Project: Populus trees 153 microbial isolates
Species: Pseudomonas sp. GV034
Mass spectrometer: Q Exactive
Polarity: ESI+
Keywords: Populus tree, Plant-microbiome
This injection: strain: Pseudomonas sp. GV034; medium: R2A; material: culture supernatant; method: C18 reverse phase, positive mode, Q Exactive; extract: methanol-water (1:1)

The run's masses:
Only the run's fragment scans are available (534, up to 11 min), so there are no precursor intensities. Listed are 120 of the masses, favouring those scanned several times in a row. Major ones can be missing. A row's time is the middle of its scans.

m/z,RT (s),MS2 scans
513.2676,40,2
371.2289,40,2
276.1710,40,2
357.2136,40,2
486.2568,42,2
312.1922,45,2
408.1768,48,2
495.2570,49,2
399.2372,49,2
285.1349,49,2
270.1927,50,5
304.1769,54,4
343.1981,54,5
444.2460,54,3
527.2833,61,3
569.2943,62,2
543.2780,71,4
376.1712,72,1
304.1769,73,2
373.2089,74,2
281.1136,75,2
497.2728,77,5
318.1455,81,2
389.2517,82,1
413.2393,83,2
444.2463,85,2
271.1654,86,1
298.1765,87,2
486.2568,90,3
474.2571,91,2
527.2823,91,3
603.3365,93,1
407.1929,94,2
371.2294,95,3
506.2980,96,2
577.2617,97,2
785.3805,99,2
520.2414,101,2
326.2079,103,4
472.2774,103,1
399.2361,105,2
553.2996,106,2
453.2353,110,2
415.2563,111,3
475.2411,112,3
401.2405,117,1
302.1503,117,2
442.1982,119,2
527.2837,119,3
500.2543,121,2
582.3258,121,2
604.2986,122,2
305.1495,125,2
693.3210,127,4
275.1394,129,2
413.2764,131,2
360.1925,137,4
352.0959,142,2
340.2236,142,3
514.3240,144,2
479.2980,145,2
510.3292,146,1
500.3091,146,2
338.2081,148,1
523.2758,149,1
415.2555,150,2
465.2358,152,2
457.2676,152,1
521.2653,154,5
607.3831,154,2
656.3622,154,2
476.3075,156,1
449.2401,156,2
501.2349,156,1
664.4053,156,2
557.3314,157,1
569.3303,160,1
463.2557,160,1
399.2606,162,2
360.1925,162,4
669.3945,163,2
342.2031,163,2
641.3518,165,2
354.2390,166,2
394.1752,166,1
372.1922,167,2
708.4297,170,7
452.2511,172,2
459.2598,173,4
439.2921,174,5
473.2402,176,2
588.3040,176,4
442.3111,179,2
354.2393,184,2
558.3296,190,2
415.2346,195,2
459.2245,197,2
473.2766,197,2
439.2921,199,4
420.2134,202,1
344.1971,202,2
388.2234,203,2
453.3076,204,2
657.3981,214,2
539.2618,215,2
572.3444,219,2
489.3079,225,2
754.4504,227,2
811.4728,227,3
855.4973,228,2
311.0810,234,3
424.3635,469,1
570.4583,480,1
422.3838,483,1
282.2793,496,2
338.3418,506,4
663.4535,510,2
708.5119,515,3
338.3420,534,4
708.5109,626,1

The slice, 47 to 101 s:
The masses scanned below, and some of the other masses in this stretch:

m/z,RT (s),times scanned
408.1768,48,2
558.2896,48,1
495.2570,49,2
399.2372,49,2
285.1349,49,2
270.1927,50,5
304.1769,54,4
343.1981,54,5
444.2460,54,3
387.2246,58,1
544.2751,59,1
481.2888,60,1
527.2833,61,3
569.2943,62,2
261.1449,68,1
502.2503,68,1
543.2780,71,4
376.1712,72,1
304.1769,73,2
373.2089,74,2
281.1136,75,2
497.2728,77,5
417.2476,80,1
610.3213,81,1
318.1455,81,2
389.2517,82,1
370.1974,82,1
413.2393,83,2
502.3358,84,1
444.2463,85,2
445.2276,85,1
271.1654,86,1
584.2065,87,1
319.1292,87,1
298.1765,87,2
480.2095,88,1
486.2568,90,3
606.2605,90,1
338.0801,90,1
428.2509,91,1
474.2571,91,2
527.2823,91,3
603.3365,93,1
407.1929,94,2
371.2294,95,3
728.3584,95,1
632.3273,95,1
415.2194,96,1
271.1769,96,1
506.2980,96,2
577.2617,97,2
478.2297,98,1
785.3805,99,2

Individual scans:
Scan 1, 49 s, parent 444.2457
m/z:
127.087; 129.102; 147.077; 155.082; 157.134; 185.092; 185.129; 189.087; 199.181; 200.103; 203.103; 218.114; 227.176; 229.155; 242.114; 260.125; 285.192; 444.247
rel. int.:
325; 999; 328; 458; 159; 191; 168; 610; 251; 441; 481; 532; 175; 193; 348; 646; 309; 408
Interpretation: Likely formula C19H33N5O7 ([M+H]+, ion C19H34N5O7+). A better scan would help confirm this.
Assigned peaks:
- 127.087 C6H11N2O+
- 147.077 C5H11N2O3+
- 155.082 C7H11N2O2+
- 157.134 C8H17N2O+
- 185.092 C8H13N2O3+
- 185.129 C9H17N2O2+
- 189.087 C7H13N2O4+
- 199.181 C11H23N2O+
- 200.103 C8H14N3O3+
- 203.103 C8H15N2O4+
- 218.114 C8H16N3O4+
- 227.176 C12H23N2O2+
- 229.155 C11H21N2O3+
- 242.114 C10H16N3O4+
- 260.125 C10H18N3O5+
- 285.192 C13H25N4O3+
- 444.247 precursor

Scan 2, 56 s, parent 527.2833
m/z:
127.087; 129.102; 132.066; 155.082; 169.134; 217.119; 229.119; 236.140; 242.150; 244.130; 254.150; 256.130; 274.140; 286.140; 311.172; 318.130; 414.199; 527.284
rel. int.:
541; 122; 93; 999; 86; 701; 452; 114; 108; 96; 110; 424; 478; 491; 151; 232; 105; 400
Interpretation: Likely formula C23H38N6O8 ([M+H]+, ion C23H39N6O8+). A better scan would help confirm this.
Assigned peaks:
- 127.087 C6H11N2O+
- 132.066 C5H10NO3+
- 155.082 C7H11N2O2+
- 169.134 C9H17N2O+
- 217.119 C9H17N2O4+
- 229.119 C10H17N2O4+
- 236.140 C12H18N3O2+
- 242.150 C11H20N3O3+
- 244.130 C10H18N3O4+
- 254.150 C12H20N3O3+
- 256.130 C11H18N3O4+
- 274.140 C11H20N3O5+
- 286.140 C12H20N3O5+
- 311.172 C14H23N4O4+
- 318.130 C12H20N3O7+
- 414.199 C17H28N5O7+
- 527.284 precursor

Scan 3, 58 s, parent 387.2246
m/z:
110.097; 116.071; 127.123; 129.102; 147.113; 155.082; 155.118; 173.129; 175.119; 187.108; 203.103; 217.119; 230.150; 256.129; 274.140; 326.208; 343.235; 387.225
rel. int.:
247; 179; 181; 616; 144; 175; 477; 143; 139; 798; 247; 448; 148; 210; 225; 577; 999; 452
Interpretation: Likely formula C17H30N4O6 ([M+H]+, ion C17H31N4O6+).
Assigned peaks:
- 110.097 C7H12N+
- 116.071 C5H10NO2+
- 127.123 C7H15N2+
- 147.113 C6H15N2O2+
- 155.082 C7H11N2O2+
- 155.118 C8H15N2O+
- 173.129 C8H17N2O2+
- 175.119 C6H15N4O2+
- 187.108 C8H15N2O3+
- 203.103 C8H15N2O4+
- 217.119 C9H17N2O4+
- 230.150 C10H20N3O3+
- 256.129 C11H18N3O4+
- 274.140 C11H20N3O5+
- 326.208 C16H28N3O4+
- 343.235 C16H31N4O4+
- 387.225 precursor

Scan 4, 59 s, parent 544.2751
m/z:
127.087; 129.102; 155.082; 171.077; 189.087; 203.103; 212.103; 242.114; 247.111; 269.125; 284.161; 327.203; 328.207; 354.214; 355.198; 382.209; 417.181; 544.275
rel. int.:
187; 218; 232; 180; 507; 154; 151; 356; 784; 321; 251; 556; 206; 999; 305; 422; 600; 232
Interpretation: Tentative composition C22H38N7O9+.
Assigned peaks:
- 127.087 C6H11N2O+
- 155.082 C7H11N2O2+
- 171.077 C7H11N2O3+
- 189.087 C7H13N2O4+
- 203.103 C8H15N2O4+
- 212.103 C9H14N3O3+
- 242.114 C10H16N3O4+
- 269.125 C11H17N4O4+
- 327.203 C15H27N4O4+
- 544.275 precursor

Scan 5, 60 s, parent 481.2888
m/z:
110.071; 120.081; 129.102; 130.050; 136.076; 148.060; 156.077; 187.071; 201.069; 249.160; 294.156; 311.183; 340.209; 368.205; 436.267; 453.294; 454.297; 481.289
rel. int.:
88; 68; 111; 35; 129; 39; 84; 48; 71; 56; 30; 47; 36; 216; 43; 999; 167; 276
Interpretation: Neutral losses: CO to 453.294. Low-mass fragments fit 156.077 C6H10N3O2+, 136.076 C8H10NO+, 110.071 C5H8N3+. No confident formula. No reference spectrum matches.

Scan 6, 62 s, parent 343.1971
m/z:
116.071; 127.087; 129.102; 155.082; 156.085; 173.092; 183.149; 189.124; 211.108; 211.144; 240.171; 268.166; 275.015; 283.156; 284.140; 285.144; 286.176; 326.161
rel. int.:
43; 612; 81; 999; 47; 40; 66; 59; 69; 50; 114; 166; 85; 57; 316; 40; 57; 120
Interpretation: Neutral losses: C2H5NO2 to 268.166. Low-mass fragments fit 155.082 C7H11N2O2+, 127.087 C6H11N2O+. No confident formula. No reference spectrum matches.

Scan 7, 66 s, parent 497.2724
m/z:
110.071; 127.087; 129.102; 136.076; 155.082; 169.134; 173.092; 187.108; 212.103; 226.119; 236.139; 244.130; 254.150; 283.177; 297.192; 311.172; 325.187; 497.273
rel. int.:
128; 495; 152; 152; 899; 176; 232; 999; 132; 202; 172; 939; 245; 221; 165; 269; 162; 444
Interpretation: Tentatively CC(NC(=O)C1CCCN1C(=O)CNC(=O)C(NC(=O)C1CCCN1C(=O)CN)C(C)C)C(=O)O or a related isomer (C22H36N6O7, [M+H]+). Class: Polypeptides.
Ranked candidates for C22H36N6O7 [M+H]+:
- 27% CC(NC(=O)C1CCCN1C(=O)CNC(=O)C(NC(=O)C1CCCN1C(=O)CN)C(C)C)C(=O)O
- 73% something else
Assigned peaks:
- 110.071 C5H8N3+
- 127.087 C6H11N2O+
- 136.076 C8H10NO+
- 155.082 C7H11N2O2+
- 169.134 C9H17N2O+
- 173.092 C7H13N2O3+
- 187.108 C8H15N2O3+
- 212.103 C9H14N3O3+
- 226.119 C10H16N3O3+
- 236.139 C12H18N3O2+
- 244.130 C10H18N3O4+
- 254.150 C12H20N3O3+
- 283.177 C13H23N4O3+
- 297.192 C14H25N4O3+
- 311.172 C14H23N4O4+
- 325.187 C15H25N4O4+
- 497.273 precursor

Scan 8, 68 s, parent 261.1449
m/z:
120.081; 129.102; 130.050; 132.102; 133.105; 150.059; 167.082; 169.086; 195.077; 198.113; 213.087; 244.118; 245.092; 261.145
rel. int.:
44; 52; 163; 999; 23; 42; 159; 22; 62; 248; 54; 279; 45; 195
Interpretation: [M+H]+ of C11H20N2O5; probably gamma-Glutamylleucine, CC(C)CC(NC(=O)CCC(N)C(=O)O)C(=O)O or a near isomer. Class: Carboxylic acids and derivatives.
Ranked candidates for C11H20N2O5 [M+H]+:
- 28% gamma-Glutamylleucine, CC(C)CC(NC(=O)CCC(N)C(=O)O)C(=O)O
- 9% gamma-Glu-Ile, CCC(C)C(NC(=O)CCC(N)C(=O)O)C(=O)O
- 63% something else
Assigned peaks:
- 130.050 C5H8NO3+
- 132.102 C6H14NO2+
- 167.082 C8H11N2O2+
- 195.077 C9H11N2O3+
- 198.113 C10H16NO3+
- 213.087 C9H13N2O4+
- 244.118 C11H18NO5+
- 261.145 precursor

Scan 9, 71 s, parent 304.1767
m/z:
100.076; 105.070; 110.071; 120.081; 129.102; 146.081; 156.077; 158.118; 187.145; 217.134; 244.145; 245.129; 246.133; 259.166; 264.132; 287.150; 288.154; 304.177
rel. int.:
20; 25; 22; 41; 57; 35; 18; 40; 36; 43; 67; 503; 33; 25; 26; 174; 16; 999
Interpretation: Tentatively N=C(N)NCCCC1NC(=O)C(Cc2ccccc2)NC1=O or a related isomer (C15H21N5O2, [M+H]+). Class: Carboxylic acids and derivatives.
Assigned peaks:
- 105.070 C8H9+
- 110.071 C5H8N3+
- 158.118 C8H16NO2+
- 187.145 C9H19N2O2+
- 217.134 C13H17N2O+
- 244.145 C14H18N3O+
- 245.129 C14H17N2O2+
- 287.150 C15H19N4O2+
- 304.177 precursor

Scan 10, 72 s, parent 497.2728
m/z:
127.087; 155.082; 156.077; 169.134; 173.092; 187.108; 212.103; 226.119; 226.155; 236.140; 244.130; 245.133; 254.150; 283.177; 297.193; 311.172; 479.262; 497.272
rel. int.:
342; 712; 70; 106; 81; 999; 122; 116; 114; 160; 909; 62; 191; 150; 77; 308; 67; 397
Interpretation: Tentatively CC(NC(=O)C1CCCN1C(=O)CNC(=O)C(NC(=O)C1CCCN1C(=O)CN)C(C)C)C(=O)O or a related isomer (C22H36N6O7, [M+H]+). Class: Polypeptides.
Ranked candidates for C22H36N6O7 [M+H]+:
- 27% CC(NC(=O)C1CCCN1C(=O)CNC(=O)C(NC(=O)C1CCCN1C(=O)CN)C(C)C)C(=O)O
- 73% something else
Assigned peaks:
- 127.087 C6H11N2O+
- 155.082 C7H11N2O2+
- 156.077 C6H10N3O2+
- 169.134 C9H17N2O+
- 173.092 C7H13N2O3+
- 187.108 C8H15N2O3+
- 212.103 C9H14N3O3+
- 226.119 C10H16N3O3+
- 226.155 C11H20N3O2+
- 236.140 C12H18N3O2+
- 244.130 C10H18N3O4+
- 254.150 C12H20N3O3+
- 283.177 C13H23N4O3+
- 297.193 C14H25N4O3+
- 311.172 C14H23N4O4+
- 479.262 C22H35N6O6+
- 497.272 precursor

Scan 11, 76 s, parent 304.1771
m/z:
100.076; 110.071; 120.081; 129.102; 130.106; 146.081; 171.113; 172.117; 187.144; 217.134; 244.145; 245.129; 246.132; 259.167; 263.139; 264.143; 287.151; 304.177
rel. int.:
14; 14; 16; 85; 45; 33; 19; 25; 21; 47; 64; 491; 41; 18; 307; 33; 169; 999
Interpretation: Likely formula C15H21N5O2 ([M+H]+, ion C15H22N5O2+).
Ranked candidates for C15H21N5O2 [M+H]+:
- 46% N=C(N)NCCCC1NC(=O)C(Cc2ccccc2)NC1=O
- 54% something else
Assigned peaks:
- 187.144 C9H19N2O2+
- 217.134 C13H17N2O+
- 244.145 C14H18N3O+
- 245.129 C14H17N2O2+
- 287.151 C15H19N4O2+
- 304.177 precursor

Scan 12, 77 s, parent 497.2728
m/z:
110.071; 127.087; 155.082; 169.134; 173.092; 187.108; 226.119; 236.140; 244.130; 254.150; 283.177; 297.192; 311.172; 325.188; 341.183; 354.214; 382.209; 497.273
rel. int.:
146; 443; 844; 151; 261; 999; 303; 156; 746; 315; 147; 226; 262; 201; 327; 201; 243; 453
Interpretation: Tentatively CC(NC(=O)C1CCCN1C(=O)CNC(=O)C(NC(=O)C1CCCN1C(=O)CN)C(C)C)C(=O)O or a related isomer (C22H36N6O7, [M+H]+). Class: Polypeptides.
Ranked candidates for C22H36N6O7 [M+H]+:
- 27% CC(NC(=O)C1CCCN1C(=O)CNC(=O)C(NC(=O)C1CCCN1C(=O)CN)C(C)C)C(=O)O
- 73% something else
Assigned peaks:
- 110.071 C5H8N3+
- 127.087 C6H11N2O+
- 155.082 C7H11N2O2+
- 169.134 C9H17N2O+
- 173.092 C7H13N2O3+
- 187.108 C8H15N2O3+
- 226.119 C10H16N3O3+
- 236.140 C12H18N3O2+
- 244.130 C10H18N3O4+
- 254.150 C12H20N3O3+
- 283.177 C13H23N4O3+
- 311.172 C14H23N4O4+
- 325.188 C15H25N4O4+
- 341.183 C15H25N4O5+
- 354.214 C16H28N5O4+
- 382.209 C17H28N5O5+
- 497.273 precursor

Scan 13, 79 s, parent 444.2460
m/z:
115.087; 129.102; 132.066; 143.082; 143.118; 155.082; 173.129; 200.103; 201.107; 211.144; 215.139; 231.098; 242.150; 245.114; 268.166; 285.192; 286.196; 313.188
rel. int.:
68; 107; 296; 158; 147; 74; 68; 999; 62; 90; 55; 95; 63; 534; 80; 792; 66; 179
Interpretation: Candidate ion formulas, none certain: C19H34N5O7+ 0.61. If right, neutral C19H33N5O7, [M+H]+. Under C19H34N5O7+: fragments: 313.188 C14H25N4O4+, 285.192 C13H25N4O3+, 268.166 C13H22N3O3+, 245.114 C10H17N2O5+, 242.150 C11H20N3O3+, 231.098 C9H15N2O5+, 215.139 C10H19N2O3+, 211.144 C11H19N2O2+, 200.103 C8H14N3O3+, 173.129 C8H17N2O2+, 155.082 C7H11N2O2+, 143.118 C7H15N2O+, 143.082 C6H11N2O2+, 132.066 C5H10NO3+, 115.087 C5H11N2O+. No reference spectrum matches.

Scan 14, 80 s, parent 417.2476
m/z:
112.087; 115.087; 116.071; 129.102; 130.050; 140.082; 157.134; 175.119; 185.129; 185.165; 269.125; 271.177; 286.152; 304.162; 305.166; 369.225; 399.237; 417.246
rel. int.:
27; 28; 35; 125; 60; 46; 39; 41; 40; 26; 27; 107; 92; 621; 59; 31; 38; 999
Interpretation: Tentative composition C17H33N6O6+.
Assigned peaks:
- 112.087 C5H10N3+
- 115.087 C5H11N2O+
- 116.071 C5H10NO2+
- 130.050 C5H8NO3+
- 140.082 C6H10N3O+
- 157.134 C8H17N2O+
- 175.119 C6H15N4O2+
- 185.129 C9H17N2O2+
- 185.165 C10H21N2O+
- 269.125 C11H17N4O4+
- 271.177 C12H23N4O3+
- 286.152 C11H20N5O4+
- 304.162 C11H22N5O5+
- 369.225 C16H29N6O4+
- 417.246 precursor

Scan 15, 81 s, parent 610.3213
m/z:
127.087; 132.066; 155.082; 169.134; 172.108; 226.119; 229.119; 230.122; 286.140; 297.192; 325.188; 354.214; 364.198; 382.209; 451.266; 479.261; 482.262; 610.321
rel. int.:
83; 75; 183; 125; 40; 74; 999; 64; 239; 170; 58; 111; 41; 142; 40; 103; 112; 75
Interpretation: Likely formula C27H43N7O9 ([M+H]+, ion C27H44N7O9+).
Assigned peaks:
- 127.087 C6H11N2O+
- 132.066 C5H10NO3+
- 155.082 C7H11N2O2+
- 169.134 C9H17N2O+
- 226.119 C10H16N3O3+
- 229.119 C10H17N2O4+
- 286.140 C12H20N3O5+
- 297.192 C14H25N4O3+
- 325.188 C15H25N4O4+
- 479.261 C22H35N6O6+
- 482.262 C22H36N5O7+
- 610.321 precursor

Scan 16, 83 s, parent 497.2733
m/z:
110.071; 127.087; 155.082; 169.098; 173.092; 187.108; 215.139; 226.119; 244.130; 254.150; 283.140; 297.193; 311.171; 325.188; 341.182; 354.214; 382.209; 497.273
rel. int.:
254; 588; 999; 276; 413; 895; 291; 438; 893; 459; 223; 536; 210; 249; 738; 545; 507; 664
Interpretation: Tentatively CC(NC(=O)C1CCCN1C(=O)CNC(=O)C(NC(=O)C1CCCN1C(=O)CN)C(C)C)C(=O)O or a related isomer (C22H36N6O7, [M+H]+). Class: Polypeptides.
Ranked candidates for C22H36N6O7 [M+H]+:
- 27% CC(NC(=O)C1CCCN1C(=O)CNC(=O)C(NC(=O)C1CCCN1C(=O)CN)C(C)C)C(=O)O
- 73% something else
Assigned peaks:
- 110.071 C5H8N3+
- 127.087 C6H11N2O+
- 155.082 C7H11N2O2+
- 169.098 C8H13N2O2+
- 173.092 C7H13N2O3+
- 187.108 C8H15N2O3+
- 215.139 C10H19N2O3+
- 226.119 C10H16N3O3+
- 244.130 C10H18N3O4+
- 254.150 C12H20N3O3+
- 283.140 C12H19N4O4+
- 297.193 C14H25N4O3+
- 311.171 C14H23N4O4+
- 325.188 C15H25N4O4+
- 341.182 C15H25N4O5+
- 354.214 C16H28N5O4+
- 382.209 C17H28N5O5+
- 497.273 precursor

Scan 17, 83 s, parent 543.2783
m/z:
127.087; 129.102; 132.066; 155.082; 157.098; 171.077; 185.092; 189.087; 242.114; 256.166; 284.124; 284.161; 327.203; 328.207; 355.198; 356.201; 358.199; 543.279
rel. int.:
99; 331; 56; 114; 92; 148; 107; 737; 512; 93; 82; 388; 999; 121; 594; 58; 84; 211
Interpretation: Likely formula C23H38N6O9 ([M+H]+, ion C23H39N6O9+).
Assigned peaks:
- 127.087 C6H11N2O+
- 132.066 C5H10NO3+
- 155.082 C7H11N2O2+
- 157.098 C7H13N2O2+
- 171.077 C7H11N2O3+
- 185.092 C8H13N2O3+
- 189.087 C7H13N2O4+
- 242.114 C10H16N3O4+
- 256.166 C12H22N3O3+
- 284.124 C12H18N3O5+
- 284.161 C13H22N3O4+
- 327.203 C15H27N4O4+
- 355.198 C16H27N4O5+
- 543.279 precursor

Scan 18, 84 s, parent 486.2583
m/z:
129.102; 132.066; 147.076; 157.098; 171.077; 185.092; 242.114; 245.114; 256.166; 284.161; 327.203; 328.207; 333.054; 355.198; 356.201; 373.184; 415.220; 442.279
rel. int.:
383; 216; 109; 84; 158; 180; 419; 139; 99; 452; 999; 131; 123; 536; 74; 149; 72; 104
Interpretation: Low-mass fragments fit 171.077 C7H11N2O3+, 157.098 C7H13N2O2+, 147.076 C5H11N2O3+, 132.066 C5H10NO3+. Candidate ion formulas, none certain: C26H36N3O6+ 0.10. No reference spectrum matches.

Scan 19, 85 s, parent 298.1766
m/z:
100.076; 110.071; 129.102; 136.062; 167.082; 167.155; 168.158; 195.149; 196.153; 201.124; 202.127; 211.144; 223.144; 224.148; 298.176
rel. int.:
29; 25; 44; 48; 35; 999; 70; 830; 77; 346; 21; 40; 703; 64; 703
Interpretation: Tentative composition C14H24N3O4+.
Assigned peaks:
- 167.155 C10H19N2+
- 195.149 C11H19N2O+
- 201.124 C9H17N2O3+
- 211.144 C11H19N2O2+
- 223.144 C12H19N2O2+
- 298.176 precursor

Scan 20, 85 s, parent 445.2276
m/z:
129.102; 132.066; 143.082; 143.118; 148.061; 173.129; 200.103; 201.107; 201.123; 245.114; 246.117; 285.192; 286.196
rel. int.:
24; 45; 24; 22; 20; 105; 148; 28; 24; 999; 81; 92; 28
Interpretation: Likely formula C19H32N4O8 ([M+H]+, ion C19H33N4O8+).
Assigned peaks:
- 132.066 C5H10NO3+
- 173.129 C8H17N2O2+
- 200.103 C8H14N3O3+
- 245.114 C10H17N2O5+
- 285.192 C13H25N4O3+

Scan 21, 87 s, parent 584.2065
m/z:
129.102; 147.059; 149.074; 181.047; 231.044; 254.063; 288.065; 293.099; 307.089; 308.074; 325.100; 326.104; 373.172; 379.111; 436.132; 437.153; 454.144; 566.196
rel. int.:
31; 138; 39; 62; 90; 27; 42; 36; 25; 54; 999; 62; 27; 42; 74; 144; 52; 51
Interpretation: Tentative composition C21H38N5O10S2+.
Assigned peaks:
- 147.059 C5H11N2OS+
- 566.196 C21H36N5O9S2+

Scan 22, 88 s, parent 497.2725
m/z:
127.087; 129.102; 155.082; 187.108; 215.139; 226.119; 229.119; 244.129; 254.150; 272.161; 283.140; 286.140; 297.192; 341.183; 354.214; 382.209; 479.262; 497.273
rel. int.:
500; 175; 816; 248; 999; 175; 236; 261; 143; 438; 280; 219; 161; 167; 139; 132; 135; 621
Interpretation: Tentative composition C22H37N6O7+. A better scan would help confirm this.
Assigned peaks:
- 127.087 C6H11N2O+
- 155.082 C7H11N2O2+
- 187.108 C8H15N2O3+
- 215.139 C10H19N2O3+
- 226.119 C10H16N3O3+
- 229.119 C10H17N2O4+
- 244.129 C10H18N3O4+
- 254.150 C12H20N3O3+
- 272.161 C12H22N3O4+
- 283.140 C12H19N4O4+
- 286.140 C12H20N3O5+
- 297.192 C14H25N4O3+
- 341.183 C15H25N4O5+
- 354.214 C16H28N5O4+
- 382.209 C17H28N5O5+
- 479.262 C22H35N6O6+
- 497.273 precursor

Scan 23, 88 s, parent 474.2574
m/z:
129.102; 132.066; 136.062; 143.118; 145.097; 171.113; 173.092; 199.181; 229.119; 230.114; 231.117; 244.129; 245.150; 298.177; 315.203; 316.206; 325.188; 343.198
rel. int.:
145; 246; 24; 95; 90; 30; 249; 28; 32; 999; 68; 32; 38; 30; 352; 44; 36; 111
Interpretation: Low-mass fragments fit 173.092 C7H13N2O3+, 145.097 C6H13N2O2+, 143.118 C7H15N2O+, 132.066 C5H10NO3+. No confident formula. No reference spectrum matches.

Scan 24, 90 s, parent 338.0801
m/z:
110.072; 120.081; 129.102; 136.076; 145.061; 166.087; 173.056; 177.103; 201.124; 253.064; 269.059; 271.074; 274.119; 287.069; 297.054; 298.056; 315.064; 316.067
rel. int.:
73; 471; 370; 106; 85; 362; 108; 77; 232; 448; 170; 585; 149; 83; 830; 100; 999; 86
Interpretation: Low-mass fragments fit 173.056 C6H9N2O4+, 145.061 C5H9N2O3+, 136.076 C8H10NO+, 110.072 C5H8N3+. No confident formula. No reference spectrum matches.

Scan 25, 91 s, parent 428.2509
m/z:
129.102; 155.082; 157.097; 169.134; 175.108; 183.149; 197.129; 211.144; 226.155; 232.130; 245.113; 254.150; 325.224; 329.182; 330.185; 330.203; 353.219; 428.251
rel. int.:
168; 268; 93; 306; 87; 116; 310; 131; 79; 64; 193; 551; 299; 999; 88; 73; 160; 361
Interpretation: Tentatively CC(C)C(N)C(=O)N1CCCC1C(=O)NCC(=O)NC(C(=O)NCC(=O)O)C(C)C or a related isomer (C19H33N5O6, [M+H]+). Class: Polypeptides.
Ranked candidates for C19H33N5O6 [M+H]+:
- 35% CC(C)C(N)C(=O)N1CCCC1C(=O)NCC(=O)NC(C(=O)NCC(=O)O)C(C)C
- 65% something else
Assigned peaks:
- 155.082 C7H11N2O2+
- 157.097 C7H13N2O2+
- 169.134 C9H17N2O+
- 175.108 C7H15N2O3+
- 183.149 C10H19N2O+
- 197.129 C10H17N2O2+
- 211.144 C11H19N2O2+
- 226.155 C11H20N3O2+
- 232.130 C9H18N3O4+
- 245.113 C10H17N2O5+
- 254.150 C12H20N3O3+
- 325.224 C16H29N4O3+
- 329.182 C14H25N4O5+
- 330.203 C15H28N3O5+
- 353.219 C17H29N4O4+
- 428.251 precursor

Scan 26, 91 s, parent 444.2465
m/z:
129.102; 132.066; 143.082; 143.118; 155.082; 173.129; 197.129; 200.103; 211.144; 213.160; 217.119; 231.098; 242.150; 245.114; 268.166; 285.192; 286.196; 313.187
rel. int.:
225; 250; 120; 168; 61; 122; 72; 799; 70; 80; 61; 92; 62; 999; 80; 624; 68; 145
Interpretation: Low-mass fragments fit 173.129 C8H17N2O2+, 155.082 C7H11N2O2+, 143.118 C7H15N2O+, 143.082 C6H11N2O2+, 132.066 C5H10NO3+. No confident formula. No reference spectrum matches.

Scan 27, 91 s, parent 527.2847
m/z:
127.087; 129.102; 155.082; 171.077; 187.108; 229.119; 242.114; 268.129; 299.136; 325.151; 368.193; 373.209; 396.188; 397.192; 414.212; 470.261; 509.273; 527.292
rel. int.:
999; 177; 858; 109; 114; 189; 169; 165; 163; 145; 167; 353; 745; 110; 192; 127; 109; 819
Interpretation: Neutral losses: H2O to 509.273. Low-mass fragments fit 171.077 C7H11N2O3+, 155.082 C7H11N2O2+, 127.087 C6H11N2O+. No confident formula. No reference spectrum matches.

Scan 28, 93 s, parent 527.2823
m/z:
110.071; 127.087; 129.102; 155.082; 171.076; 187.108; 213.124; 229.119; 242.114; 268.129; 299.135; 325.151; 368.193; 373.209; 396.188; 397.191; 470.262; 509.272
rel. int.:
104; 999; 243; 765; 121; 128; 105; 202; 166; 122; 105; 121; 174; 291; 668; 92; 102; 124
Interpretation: Neutral losses: H2O to 509.272. Candidate ion formulas, none certain: C23H39N6O8+ 0.72. If right, neutral C23H38N6O8, [M+H]+. Under C23H39N6O8+: fragments: 509.272 C23H37N6O7+, 470.262 C21H36N5O7+, 396.188 C17H26N5O6+, 373.209 C16H29N4O6+, 368.193 C16H26N5O5+, 325.151 C14H21N4O5+, 299.135 C12H19N4O5+, 268.129 C12H18N3O4+, 242.114 C10H16N3O4+, 229.119 C10H17N2O4+, 213.124 C10H17N2O3+, 187.108 C8H15N2O3+, 171.076 C7H11N2O3+, 155.082 C7H11N2O2+, 127.087 C6H11N2O+, 110.071 C5H8N3+. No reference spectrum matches.

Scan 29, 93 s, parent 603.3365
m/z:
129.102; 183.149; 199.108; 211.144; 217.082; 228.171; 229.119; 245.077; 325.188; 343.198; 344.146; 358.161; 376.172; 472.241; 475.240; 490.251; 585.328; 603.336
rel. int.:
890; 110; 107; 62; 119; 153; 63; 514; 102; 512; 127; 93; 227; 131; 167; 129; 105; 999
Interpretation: Likely formula C26H46N6O10 ([M+H]+, ion C26H47N6O10+).
Assigned peaks:
- 183.149 C10H19N2O+
- 199.108 C9H15N2O3+
- 211.144 C11H19N2O2+
- 217.082 C8H13N2O5+
- 228.171 C11H22N3O2+
- 229.119 C10H17N2O4+
- 245.077 C9H13N2O6+
- 325.188 C15H25N4O4+
- 344.146 C14H22N3O7+
- 358.161 C15H24N3O7+
- 376.172 C15H26N3O8+
- 472.241 C20H34N5O8+
- 475.240 C20H35N4O9+
- 490.251 C20H36N5O9+
- 603.336 precursor

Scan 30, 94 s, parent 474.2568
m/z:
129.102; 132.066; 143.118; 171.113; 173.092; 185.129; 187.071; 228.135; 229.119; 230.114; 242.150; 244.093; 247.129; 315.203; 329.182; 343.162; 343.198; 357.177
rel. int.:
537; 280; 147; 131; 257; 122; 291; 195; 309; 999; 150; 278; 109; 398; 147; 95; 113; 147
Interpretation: Likely formula C20H35N5O8 ([M+H]+, ion C20H36N5O8+). A better scan would help confirm this.
Assigned peaks:
- 132.066 C5H10NO3+
- 143.118 C7H15N2O+
- 171.113 C8H15N2O2+
- 173.092 C7H13N2O3+
- 185.129 C9H17N2O2+
- 187.071 C7H11N2O4+
- 228.135 C10H18N3O3+
- 229.119 C10H17N2O4+
- 230.114 C9H16N3O4+
- 242.150 C11H20N3O3+
- 244.093 C9H14N3O5+
- 247.129 C10H19N2O5+
- 315.203 C14H27N4O4+
- 329.182 C14H25N4O5+
- 343.162 C14H23N4O6+
- 343.198 C15H27N4O5+
- 357.177 C15H25N4O6+

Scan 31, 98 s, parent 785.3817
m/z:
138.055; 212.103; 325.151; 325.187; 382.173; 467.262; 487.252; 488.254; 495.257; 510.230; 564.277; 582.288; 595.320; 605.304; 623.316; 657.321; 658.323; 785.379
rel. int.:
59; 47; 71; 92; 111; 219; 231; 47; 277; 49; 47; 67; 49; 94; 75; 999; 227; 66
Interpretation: Tentative composition C32H53N10O13+.
Assigned peaks:
- 138.055 C7H8NO2+
- 212.103 C9H14N3O3+
- 785.379 precursor

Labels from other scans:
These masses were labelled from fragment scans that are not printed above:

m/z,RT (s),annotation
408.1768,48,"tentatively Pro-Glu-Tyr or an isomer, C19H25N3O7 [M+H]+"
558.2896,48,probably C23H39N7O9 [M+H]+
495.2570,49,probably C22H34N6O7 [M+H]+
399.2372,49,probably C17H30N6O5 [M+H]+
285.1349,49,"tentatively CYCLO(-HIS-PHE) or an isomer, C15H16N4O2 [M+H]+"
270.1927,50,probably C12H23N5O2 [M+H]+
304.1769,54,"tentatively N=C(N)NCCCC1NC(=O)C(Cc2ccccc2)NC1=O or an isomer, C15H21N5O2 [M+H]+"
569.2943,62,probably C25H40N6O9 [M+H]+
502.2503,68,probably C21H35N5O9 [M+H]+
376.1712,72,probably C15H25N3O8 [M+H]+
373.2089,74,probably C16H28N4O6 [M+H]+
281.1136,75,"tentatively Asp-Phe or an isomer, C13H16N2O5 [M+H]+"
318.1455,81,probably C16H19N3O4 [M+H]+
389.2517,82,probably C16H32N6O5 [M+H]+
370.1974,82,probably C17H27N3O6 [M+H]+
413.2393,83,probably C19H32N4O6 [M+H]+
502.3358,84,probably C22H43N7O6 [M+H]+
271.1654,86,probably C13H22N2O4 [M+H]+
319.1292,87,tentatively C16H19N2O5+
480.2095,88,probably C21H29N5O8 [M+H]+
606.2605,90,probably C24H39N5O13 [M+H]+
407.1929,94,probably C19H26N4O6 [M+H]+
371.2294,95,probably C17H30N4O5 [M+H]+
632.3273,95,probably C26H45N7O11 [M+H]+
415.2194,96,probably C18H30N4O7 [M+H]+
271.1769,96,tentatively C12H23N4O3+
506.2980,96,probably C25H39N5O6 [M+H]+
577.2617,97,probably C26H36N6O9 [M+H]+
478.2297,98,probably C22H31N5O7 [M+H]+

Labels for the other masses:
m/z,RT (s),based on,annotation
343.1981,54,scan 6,not assigned
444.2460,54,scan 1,probably C19H33N5O7 [M+H]+
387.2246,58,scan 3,probably C17H30N4O6 [M+H]+
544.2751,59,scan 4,tentatively C22H38N7O9+
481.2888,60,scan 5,not assigned
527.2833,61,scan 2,probably C23H38N6O8 [M+H]+
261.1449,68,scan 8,"likely gamma-Glutamylleucine or an isomer, C11H20N2O5 [M+H]+"
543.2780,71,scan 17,probably C23H38N6O9 [M+H]+
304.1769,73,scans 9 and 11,"tentatively N=C(N)NCCCC1NC(=O)C(Cc2ccccc2)NC1=O or an isomer, C15H21N5O2 [M+H]+"
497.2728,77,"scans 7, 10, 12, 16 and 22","tentatively CC(NC(=O)C1CCCN1C(=O)CNC(=O)C(NC(=O)C1CCCN1C(=O)CN)C(C)C)C(=O)O or an isomer, C22H36N6O7 [M+H]+"
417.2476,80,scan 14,tentatively C17H33N6O6+
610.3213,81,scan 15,probably C27H43N7O9 [M+H]+
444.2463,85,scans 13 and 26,not assigned
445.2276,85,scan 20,probably C19H32N4O8 [M+H]+
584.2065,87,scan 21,tentatively C21H38N5O10S2+
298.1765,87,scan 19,tentatively C14H24N3O4+
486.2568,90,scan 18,not assigned
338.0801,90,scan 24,not assigned
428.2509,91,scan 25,"tentatively CC(C)C(N)C(=O)N1CCCC1C(=O)NCC(=O)NC(C(=O)NCC(=O)O)C(C)C or an isomer, C19H33N5O6 [M+H]+"
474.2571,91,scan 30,probably C20H35N5O8 [M+H]+
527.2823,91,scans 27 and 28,not assigned
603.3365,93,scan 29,probably C26H46N6O10 [M+H]+
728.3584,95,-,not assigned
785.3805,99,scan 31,tentatively C32H53N10O13+